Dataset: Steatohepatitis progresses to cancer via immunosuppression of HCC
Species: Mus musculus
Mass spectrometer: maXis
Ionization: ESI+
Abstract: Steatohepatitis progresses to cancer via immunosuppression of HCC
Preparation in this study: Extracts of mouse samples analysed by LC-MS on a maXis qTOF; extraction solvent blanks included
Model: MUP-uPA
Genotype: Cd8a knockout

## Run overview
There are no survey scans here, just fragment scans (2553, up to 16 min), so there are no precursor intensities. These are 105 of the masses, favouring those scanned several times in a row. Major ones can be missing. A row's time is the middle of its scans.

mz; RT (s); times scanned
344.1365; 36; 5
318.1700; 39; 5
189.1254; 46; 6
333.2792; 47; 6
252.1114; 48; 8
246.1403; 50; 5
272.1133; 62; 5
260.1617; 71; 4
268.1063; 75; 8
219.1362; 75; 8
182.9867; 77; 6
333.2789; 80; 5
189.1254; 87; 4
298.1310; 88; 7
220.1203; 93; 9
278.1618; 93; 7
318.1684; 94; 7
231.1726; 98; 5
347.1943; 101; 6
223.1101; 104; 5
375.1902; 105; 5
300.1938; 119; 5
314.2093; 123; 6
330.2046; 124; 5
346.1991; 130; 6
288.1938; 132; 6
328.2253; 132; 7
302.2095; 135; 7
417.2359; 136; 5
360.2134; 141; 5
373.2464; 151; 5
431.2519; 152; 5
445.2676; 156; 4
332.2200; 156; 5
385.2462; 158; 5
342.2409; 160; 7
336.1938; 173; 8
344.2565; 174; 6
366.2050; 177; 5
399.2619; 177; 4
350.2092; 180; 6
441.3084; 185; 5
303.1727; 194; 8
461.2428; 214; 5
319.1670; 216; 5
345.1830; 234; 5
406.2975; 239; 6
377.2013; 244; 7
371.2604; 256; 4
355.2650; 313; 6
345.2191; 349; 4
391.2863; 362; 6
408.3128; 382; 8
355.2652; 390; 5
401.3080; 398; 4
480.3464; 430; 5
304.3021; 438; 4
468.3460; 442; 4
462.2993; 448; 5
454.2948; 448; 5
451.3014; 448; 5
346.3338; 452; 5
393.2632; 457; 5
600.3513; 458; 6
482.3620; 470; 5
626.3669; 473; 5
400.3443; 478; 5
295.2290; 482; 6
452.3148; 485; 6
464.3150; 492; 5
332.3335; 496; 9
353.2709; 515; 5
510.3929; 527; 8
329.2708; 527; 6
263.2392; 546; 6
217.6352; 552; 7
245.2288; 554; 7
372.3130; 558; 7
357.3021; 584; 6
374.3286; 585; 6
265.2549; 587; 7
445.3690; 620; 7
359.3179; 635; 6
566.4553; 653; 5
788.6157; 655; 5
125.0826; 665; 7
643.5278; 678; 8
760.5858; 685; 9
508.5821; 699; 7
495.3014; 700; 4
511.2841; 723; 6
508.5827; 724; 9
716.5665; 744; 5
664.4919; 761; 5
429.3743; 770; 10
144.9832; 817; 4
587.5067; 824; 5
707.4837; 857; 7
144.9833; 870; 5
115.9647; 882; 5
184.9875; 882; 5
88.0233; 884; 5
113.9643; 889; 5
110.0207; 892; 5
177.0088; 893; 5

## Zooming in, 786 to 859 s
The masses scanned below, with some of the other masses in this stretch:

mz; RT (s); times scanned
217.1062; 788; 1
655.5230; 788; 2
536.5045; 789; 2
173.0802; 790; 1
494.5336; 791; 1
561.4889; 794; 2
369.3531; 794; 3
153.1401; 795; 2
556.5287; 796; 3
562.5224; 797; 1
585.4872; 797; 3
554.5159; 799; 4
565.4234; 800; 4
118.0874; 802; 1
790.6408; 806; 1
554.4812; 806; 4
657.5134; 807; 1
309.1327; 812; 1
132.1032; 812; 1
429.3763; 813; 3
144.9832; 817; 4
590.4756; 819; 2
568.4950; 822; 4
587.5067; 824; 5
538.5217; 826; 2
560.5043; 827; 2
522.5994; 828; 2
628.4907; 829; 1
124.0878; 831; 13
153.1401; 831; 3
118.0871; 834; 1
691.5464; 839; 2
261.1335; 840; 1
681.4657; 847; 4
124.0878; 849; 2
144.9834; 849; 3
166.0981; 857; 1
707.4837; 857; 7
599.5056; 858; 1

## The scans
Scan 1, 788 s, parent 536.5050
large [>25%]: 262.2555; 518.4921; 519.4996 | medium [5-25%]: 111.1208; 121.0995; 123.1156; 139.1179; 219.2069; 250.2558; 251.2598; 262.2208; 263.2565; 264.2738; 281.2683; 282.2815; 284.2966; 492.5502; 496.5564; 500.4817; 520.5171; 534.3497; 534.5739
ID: C34H66NO3+; most likely C34H65NO3 as [M+H]+. No structure assigned. (p = 0.94).
Peak assignments: 518.4921: C34H64NO2+ loss of H2O; 500.4817: C34H62NO+ loss of 2 H2O; 284.2966: C18H38NO+; 282.2815: C18H36NO+; 262.2555: C18H32N+; 262.2208: C17H28NO+; 250.2558: C17H32N+; 123.1156: C9H15+

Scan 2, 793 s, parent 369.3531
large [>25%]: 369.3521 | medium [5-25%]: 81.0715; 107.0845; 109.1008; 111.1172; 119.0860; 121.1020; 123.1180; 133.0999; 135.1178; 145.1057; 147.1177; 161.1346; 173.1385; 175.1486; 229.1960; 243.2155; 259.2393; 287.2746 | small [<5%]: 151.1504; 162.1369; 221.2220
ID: Ion formula C27H45+; adduct and structure open. (p = 0.95).
Peak assignments: 369.3521: C27H45+ (precursor); 287.2746: C21H35+ loss of C6H10; 229.1960: C17H25+; 175.1486: C13H19+; 161.1346: C12H17+; 151.1504: C11H19+; 147.1177: C11H15+; 135.1178: C10H15+; 123.1180: C9H15+; 121.1020: C9H13+; 119.0860: C9H11+; 111.1172: C8H15+; 109.1008: C8H13+; 107.0845: C8H11+; 81.0715: C6H9+

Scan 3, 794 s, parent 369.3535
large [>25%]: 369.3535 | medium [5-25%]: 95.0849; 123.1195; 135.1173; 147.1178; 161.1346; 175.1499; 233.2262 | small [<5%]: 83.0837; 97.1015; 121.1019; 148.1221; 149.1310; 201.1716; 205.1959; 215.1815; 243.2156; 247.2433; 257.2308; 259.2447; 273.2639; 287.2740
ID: Ion formula C27H45+; adduct and structure open. (p = 1.00).
Peak assignments: 369.3535: C27H45+ (precursor); 287.2740: C21H35+ loss of C6H10; 259.2447: C19H31+; 257.2308: C19H29+; 247.2433: C18H31+; 233.2262: C17H29+; 215.1815: C16H23+; 205.1959: C15H25+; 175.1499: C13H19+; 161.1346: C12H17+; 147.1178: C11H15+; 135.1173: C10H15+; 121.1019: C9H13+; 97.1015: C7H13+; 95.0849: C7H11+

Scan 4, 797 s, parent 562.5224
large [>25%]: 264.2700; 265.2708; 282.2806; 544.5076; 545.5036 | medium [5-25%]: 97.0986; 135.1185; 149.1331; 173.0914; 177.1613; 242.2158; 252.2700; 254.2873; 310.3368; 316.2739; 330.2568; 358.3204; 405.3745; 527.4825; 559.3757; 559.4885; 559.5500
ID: [M+H]+ of Cer 18:1;O2/18:2, C36H67NO3 (rule-based lipid annotation).
Peak assignments: 544.5076: C36H66NO2+ loss of H2O; 527.4825: C36H63O2+ loss of H2O + NH3; 405.3745: C27H49O2+; 282.2806: C18H36NO+; 264.2700: C18H34N+; 254.2873: C17H36N+; 252.2700: C17H34N+; 149.1331: C11H17+; 135.1185: C10H15+

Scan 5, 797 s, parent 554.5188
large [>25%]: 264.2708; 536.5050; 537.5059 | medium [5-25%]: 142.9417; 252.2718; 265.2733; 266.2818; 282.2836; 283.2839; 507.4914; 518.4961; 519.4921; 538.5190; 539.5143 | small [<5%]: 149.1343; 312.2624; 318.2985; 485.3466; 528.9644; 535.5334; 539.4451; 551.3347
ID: C34H68NO4+; most likely C34H67NO4 as [M+H]+. No structure assigned. (p = 0.96).
Peak assignments: 536.5050: C34H66NO3+ loss of H2O; 518.4961: C34H64NO2+ loss of 2 H2O; 318.2985: C18H40NO3+; 282.2836: C18H36NO+; 264.2708: C18H34N+; 252.2718: C17H34N+

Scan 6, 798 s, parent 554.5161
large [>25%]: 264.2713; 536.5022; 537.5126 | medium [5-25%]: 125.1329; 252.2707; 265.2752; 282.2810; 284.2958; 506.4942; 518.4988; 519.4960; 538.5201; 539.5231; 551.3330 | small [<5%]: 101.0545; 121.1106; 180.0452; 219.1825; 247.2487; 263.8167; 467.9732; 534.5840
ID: C34H68NO4+; most likely C34H67NO4 as [M+H]+. No structure assigned. (p = 0.97).
Peak assignments: 536.5022: C34H66NO3+ loss of H2O; 518.4988: C34H64NO2+ loss of 2 H2O; 506.4942: C33H64NO2+ loss of CH4O2; 284.2958: C18H38NO+; 282.2810: C18H36NO+; 264.2713: C18H34N+; 252.2707: C17H34N+; 125.1329: C9H17+

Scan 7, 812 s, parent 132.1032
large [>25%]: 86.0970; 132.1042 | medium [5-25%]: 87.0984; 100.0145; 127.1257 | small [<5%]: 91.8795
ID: C6H14NO2+; most likely C6H13NO2 as [M+H]+. No structure assigned. (p = 0.97). Likely class: Carboxylic acids and derivatives.
Candidates for C6H13NO2 [M+H]+, with the chance of each: 0.27 Leucine, CC(C)CC(N)C(=O)O; 0.73 other
Peak assignments: 132.1042: C6H14NO2+ (precursor); 86.0970: C5H12N+ loss of CH2O2

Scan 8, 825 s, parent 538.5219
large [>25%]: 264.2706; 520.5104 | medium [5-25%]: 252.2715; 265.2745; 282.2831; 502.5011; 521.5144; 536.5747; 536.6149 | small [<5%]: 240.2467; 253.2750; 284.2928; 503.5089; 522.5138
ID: Cer 18:1;O2/16:0, C34H67NO3, [M+H]+; ceramide by its class-specific fragments.
Peak assignments: 520.5104: C34H66NO2+ loss of H2O; 502.5011: C34H64NO+ loss of 2 H2O; 282.2831: C18H36NO+; 264.2706: C18H34N+; 252.2715: C17H34N+

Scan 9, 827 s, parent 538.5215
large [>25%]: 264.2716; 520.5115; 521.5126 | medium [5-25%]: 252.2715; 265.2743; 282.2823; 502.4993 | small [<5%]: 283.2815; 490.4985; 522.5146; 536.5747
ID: Fragments are those of a ceramide. Mass fits Cer 18:1;O2/16:0, C34H67NO3, as [M+H]+. Double-bond positions are not determined.
Peak assignments: 520.5115: C34H66NO2+ loss of H2O; 502.4993: C34H64NO+ loss of 2 H2O; 282.2823: C18H36NO+; 264.2716: C18H34N+; 252.2715: C17H34N+

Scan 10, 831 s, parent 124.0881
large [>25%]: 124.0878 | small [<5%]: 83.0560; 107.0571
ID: Ion formula probably C6H10N3+. A better scan would help confirm this.

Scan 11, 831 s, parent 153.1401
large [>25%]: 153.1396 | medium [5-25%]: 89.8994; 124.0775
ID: Ion formula C9H17N2+; adduct and structure open. A better scan would help confirm this.

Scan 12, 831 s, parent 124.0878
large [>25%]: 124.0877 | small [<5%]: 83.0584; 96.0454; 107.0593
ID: Ion formula C6H10N3+; adduct and structure open. A better scan would help confirm this.

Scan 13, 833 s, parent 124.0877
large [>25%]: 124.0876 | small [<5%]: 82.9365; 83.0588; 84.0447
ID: Ion formula C6H10N3+; adduct and structure open. A better scan would help confirm this.

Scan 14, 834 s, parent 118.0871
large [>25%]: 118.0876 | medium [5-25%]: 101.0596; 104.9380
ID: Ion formula C5H12NO2+; adduct and structure open. (p = 1.00).
Peak assignments: 118.0876: C5H12NO2+ (precursor); 101.0596: C5H9O2+ loss of NH3

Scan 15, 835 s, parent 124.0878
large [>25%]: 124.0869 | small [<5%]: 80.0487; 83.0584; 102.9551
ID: Ion formula C6H10N3+; adduct and structure open. A better scan would help confirm this.

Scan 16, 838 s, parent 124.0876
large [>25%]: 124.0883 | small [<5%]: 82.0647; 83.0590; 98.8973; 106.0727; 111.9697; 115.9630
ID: Ion formula probably C6H10N3+.

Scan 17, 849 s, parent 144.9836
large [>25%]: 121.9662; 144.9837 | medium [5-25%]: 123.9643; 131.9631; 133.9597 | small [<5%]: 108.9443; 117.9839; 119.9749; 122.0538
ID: Ion formula probably C5H2N2NaS+. A better scan would help confirm this. Much of the strong signal is not assigned to this ion.

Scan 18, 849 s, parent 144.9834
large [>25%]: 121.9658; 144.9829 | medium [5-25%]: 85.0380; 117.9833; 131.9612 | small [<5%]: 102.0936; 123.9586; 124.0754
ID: Ion formula probably C5H2N2NaS+. A better scan would help confirm this. Much of the strong signal is not assigned to this ion.

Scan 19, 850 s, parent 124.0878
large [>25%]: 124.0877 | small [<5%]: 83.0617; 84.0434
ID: Ion formula C6H10N3+; adduct and structure open. A better scan would help confirm this.

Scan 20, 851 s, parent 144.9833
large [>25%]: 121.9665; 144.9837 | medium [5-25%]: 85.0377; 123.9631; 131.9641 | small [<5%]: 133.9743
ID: Ion formula probably C5H2N2NaS+. A better scan would help confirm this. Much of the strong signal is not assigned to this ion.

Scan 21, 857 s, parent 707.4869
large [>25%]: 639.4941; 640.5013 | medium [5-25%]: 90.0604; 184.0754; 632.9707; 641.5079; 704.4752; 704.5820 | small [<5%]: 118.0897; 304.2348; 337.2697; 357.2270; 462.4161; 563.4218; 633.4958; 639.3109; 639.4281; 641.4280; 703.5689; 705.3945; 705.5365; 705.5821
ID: Ranked ion formulas (unconfirmed): C37H72O10P+, score 0.24.

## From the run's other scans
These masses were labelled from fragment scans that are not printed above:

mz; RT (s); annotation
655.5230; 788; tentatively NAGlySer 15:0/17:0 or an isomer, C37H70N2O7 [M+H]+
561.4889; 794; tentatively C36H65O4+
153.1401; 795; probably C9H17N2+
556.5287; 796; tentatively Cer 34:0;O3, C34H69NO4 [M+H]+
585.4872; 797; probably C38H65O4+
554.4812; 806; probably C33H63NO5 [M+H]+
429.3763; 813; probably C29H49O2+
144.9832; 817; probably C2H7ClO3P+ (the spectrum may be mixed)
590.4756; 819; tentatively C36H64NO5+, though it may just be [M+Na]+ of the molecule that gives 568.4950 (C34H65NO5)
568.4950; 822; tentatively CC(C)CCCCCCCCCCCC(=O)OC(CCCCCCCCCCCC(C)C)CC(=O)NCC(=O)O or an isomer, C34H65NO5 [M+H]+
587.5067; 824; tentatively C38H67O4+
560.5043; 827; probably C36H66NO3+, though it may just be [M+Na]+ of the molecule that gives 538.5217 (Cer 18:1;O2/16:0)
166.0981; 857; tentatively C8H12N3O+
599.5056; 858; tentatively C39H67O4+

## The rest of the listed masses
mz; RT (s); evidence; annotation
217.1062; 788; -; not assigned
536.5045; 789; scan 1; probably C34H65NO3 [M+H]+
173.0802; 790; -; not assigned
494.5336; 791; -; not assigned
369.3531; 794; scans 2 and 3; C27H45+
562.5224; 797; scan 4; Cer 18:1;O2/18:2, C36H67NO3 [M+H]+
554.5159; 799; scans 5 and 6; probably C34H67NO4 [M+H]+
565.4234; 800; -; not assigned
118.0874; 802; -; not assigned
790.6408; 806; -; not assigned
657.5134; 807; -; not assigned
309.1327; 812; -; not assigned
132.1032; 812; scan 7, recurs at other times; probably C6H13NO2 [M+H]+ (perhaps background, or a peak's tail)
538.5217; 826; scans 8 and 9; Cer 18:1;O2/16:0, C34H67NO3 [M+H]+
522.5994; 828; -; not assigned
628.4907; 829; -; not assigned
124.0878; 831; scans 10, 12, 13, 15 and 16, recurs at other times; tentatively C6H10N3+ (perhaps background, or a peak's tail)
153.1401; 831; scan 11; probably C9H17N2+
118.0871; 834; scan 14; C5H12NO2+
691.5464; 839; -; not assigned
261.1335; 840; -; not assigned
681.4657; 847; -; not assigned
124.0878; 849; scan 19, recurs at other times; probably C6H10N3+ (perhaps background, or a peak's tail)
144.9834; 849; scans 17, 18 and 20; tentatively C5H2N2NaS+ (the spectrum may be mixed)
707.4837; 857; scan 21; not assigned